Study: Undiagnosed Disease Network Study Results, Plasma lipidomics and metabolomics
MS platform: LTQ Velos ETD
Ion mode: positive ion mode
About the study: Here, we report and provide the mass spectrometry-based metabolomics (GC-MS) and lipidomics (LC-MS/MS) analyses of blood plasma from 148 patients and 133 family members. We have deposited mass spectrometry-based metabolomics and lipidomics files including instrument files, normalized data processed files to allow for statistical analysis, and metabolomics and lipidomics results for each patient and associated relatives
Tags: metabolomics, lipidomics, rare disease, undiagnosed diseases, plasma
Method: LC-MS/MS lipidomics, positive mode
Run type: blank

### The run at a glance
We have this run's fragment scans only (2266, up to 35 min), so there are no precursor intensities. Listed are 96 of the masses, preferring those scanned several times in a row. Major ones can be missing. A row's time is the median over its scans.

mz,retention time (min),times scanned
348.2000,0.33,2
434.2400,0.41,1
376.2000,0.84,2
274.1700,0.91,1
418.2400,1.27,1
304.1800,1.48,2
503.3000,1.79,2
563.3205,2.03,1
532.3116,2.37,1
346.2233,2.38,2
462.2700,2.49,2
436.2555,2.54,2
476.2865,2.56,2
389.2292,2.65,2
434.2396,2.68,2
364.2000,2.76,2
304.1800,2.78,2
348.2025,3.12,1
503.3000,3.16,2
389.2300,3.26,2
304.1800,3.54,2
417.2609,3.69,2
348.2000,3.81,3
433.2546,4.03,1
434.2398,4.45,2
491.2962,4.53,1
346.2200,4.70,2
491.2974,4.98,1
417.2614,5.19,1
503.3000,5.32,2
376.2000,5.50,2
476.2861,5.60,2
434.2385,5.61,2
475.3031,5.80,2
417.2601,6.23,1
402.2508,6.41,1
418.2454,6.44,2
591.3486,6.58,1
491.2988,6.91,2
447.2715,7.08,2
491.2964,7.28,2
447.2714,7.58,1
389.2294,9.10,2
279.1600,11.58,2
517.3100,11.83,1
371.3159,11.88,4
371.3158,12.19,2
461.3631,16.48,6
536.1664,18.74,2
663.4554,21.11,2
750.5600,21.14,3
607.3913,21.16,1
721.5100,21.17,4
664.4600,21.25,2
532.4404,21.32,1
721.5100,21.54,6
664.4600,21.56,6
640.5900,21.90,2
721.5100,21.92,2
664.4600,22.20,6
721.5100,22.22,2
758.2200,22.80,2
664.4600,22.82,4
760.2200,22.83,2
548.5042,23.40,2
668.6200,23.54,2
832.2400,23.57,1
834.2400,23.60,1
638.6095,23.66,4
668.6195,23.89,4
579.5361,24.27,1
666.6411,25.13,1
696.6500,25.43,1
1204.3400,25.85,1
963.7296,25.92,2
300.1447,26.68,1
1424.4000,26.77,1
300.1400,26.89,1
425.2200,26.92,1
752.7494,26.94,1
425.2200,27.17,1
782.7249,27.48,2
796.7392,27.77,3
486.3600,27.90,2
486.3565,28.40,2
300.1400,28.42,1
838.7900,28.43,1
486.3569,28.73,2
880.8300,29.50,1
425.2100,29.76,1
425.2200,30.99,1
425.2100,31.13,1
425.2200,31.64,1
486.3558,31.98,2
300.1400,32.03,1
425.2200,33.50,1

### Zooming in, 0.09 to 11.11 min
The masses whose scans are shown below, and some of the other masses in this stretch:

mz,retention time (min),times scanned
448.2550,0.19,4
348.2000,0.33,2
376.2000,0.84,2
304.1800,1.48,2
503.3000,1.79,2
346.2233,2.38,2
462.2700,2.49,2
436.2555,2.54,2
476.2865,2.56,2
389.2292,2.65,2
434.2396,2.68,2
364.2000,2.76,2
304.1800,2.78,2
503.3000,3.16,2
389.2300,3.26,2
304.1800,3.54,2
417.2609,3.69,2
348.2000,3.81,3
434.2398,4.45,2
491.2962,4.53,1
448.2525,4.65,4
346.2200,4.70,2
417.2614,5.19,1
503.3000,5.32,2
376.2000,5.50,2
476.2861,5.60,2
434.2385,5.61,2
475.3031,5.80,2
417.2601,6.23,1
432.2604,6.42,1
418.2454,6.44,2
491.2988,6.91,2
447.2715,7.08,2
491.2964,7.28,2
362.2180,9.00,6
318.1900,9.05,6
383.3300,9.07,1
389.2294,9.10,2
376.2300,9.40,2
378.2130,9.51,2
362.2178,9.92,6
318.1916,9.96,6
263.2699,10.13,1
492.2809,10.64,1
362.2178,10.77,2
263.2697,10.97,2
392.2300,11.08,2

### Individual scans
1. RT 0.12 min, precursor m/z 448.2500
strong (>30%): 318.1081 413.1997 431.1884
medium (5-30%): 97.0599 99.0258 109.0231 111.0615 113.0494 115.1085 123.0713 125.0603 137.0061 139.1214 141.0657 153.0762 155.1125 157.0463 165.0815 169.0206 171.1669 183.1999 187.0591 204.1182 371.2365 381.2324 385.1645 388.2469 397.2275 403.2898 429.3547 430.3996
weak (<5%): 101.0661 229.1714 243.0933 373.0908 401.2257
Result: Fragments with one fitting formula: 141.0657 C6H9N2O2+, 125.0603 C7H9O2+.

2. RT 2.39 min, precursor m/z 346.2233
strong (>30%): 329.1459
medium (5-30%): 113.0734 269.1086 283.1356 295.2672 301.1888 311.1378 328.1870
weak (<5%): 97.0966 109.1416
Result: The ion is C17H32NO6+. This scan alone may not settle the call. Some main peaks are unassigned, so the spectrum may be mixed.

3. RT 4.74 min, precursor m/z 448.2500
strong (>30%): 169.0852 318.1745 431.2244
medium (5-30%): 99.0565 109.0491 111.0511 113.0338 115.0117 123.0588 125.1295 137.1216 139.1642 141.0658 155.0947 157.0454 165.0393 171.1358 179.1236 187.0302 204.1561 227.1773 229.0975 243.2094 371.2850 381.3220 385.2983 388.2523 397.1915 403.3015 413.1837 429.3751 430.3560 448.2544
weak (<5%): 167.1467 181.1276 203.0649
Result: Mass differences fit NH3 to 431.2244. Fragments with one fitting formula: 141.0658 C6H9N2O2+, 113.0338 C4H5N2O2+, 109.0491 C3H9O4+.

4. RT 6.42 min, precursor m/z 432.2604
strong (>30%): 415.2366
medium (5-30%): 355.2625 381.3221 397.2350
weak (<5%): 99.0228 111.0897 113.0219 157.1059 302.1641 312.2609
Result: Not annotated.

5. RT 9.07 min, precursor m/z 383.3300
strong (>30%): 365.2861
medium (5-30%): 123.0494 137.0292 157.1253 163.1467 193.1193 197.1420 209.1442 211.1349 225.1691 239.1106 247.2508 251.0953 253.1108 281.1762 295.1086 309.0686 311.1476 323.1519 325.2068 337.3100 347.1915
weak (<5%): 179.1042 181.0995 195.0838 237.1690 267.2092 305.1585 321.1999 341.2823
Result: Best ion formula, uncertain: C27H43O+. This scan alone may not settle the call.

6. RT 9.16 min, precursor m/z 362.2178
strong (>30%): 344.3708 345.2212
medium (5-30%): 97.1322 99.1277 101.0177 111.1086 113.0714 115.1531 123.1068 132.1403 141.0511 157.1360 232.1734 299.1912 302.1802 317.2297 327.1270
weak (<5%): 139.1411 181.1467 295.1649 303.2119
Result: The ion is C17H32NO7+. This scan alone may not settle the call.

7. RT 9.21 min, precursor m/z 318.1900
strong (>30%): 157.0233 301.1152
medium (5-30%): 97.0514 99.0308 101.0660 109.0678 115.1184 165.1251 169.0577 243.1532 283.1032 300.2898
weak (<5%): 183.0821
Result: The ion is C15H28NO6+. This scan alone may not settle the call. Some main peaks are unassigned, so the spectrum may be mixed.

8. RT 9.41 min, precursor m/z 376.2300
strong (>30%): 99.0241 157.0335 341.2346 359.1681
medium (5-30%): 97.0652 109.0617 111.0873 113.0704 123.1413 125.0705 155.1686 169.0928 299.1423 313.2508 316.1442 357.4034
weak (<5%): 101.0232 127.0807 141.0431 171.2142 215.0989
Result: Fragments with one fitting formula: 113.0704 C5H9N2O+, 97.0652 C6H9O+.

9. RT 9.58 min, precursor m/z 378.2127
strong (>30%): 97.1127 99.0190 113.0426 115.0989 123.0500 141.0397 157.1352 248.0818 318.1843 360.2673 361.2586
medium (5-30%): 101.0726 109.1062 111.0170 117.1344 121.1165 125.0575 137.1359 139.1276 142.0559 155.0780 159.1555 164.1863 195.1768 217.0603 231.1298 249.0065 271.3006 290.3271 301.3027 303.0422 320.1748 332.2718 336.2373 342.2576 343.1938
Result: Best ion formula, uncertain: C17H32NO8+. This scan alone may not settle the call. Some main peaks are unassigned, so the spectrum may be mixed.

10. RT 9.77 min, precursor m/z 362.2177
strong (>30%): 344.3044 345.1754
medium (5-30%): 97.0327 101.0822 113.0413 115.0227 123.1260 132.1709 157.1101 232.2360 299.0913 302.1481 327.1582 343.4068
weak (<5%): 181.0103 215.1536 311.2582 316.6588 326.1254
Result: The ion is C17H32NO7+. This scan alone may not settle the call.

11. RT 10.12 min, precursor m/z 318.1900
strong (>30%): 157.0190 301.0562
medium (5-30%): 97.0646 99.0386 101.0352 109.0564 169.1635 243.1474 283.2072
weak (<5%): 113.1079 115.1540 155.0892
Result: The ion is C15H28NO6+. This scan alone may not settle the call. Some main peaks are unassigned, so the spectrum may be mixed.

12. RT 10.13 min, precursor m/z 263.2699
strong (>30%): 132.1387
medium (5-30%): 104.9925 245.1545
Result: Best ion formula, uncertain: C14H35N2O2+. Confidence 0.74.
Annotated peaks:
  132.1387 C7H18NO+

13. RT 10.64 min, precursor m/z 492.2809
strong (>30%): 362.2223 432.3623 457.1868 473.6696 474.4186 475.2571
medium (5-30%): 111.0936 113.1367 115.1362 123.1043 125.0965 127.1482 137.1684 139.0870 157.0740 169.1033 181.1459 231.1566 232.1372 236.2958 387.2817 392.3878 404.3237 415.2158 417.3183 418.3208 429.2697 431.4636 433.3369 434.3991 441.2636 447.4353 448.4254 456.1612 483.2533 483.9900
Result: Fragments with one fitting formula: 139.0870 C7H11N2O+, 127.1482 C9H19+, 125.0965 C8H13O+.

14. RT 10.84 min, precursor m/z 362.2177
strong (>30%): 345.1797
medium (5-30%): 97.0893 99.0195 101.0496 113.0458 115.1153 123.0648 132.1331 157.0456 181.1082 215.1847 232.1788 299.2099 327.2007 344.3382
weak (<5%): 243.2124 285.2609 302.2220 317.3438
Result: The ion is C17H32NO7+. This scan alone may not settle the call.

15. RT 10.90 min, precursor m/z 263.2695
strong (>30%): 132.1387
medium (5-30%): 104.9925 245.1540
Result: Best ion formula, uncertain: C14H35N2O2+. Confidence 0.74.
Annotated peaks:
  132.1387 C7H18NO+

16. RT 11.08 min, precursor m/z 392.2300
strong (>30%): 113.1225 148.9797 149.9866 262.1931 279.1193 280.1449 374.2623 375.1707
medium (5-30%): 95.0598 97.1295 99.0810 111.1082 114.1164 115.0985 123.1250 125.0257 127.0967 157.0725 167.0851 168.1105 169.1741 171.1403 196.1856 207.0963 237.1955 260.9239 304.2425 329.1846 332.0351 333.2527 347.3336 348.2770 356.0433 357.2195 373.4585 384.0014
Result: Fragments with one fitting formula: 99.0810 C6H11O+, 95.0598 C5H7N2+.

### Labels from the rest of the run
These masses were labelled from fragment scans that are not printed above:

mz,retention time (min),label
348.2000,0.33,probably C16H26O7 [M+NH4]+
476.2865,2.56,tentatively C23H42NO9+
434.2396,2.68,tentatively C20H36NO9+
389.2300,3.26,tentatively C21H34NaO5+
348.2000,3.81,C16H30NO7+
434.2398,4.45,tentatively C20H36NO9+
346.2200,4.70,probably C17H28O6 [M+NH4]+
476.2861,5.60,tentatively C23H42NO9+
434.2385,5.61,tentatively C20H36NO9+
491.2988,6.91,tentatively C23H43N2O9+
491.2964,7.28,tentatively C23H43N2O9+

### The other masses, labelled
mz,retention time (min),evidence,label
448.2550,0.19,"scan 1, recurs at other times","not assigned (perhaps background, or a peak's tail)"
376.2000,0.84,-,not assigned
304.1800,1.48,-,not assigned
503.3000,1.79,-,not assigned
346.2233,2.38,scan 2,probably C17H32NO6+ (the spectrum may be mixed)
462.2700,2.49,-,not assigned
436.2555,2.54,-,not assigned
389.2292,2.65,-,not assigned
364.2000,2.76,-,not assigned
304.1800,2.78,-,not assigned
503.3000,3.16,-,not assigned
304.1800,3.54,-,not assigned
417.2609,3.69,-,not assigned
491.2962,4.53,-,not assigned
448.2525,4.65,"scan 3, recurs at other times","not assigned (perhaps background, or a peak's tail)"
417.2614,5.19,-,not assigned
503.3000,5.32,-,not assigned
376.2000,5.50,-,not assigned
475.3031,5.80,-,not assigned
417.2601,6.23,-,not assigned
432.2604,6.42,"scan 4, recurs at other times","not assigned (perhaps background, or a peak's tail)"
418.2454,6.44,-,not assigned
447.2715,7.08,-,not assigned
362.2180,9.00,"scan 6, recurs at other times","probably C17H32NO7+ (perhaps background, or a peak's tail)"
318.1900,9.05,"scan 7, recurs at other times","probably C15H28NO6+ (the spectrum may be mixed) (perhaps background, or a peak's tail)"
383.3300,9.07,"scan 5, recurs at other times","tentatively C27H43O+ (perhaps background, or a peak's tail)"
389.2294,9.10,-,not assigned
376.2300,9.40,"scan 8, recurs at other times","not assigned (perhaps background, or a peak's tail)"
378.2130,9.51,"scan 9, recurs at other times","tentatively C17H32NO8+ (the spectrum may be mixed) (perhaps background, or a peak's tail)"
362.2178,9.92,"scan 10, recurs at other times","probably C17H32NO7+ (perhaps background, or a peak's tail)"
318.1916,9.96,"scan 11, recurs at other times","probably C15H28NO6+ (the spectrum may be mixed) (perhaps background, or a peak's tail)"
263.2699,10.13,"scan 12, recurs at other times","tentatively C14H35N2O2+ (perhaps background, or a peak's tail)"
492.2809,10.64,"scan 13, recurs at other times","not assigned (perhaps background, or a peak's tail)"
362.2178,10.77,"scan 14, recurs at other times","probably C17H32NO7+ (perhaps background, or a peak's tail)"
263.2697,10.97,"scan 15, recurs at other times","tentatively C14H35N2O2+ (perhaps background, or a peak's tail)"
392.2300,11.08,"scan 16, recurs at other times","not assigned (perhaps background, or a peak's tail)"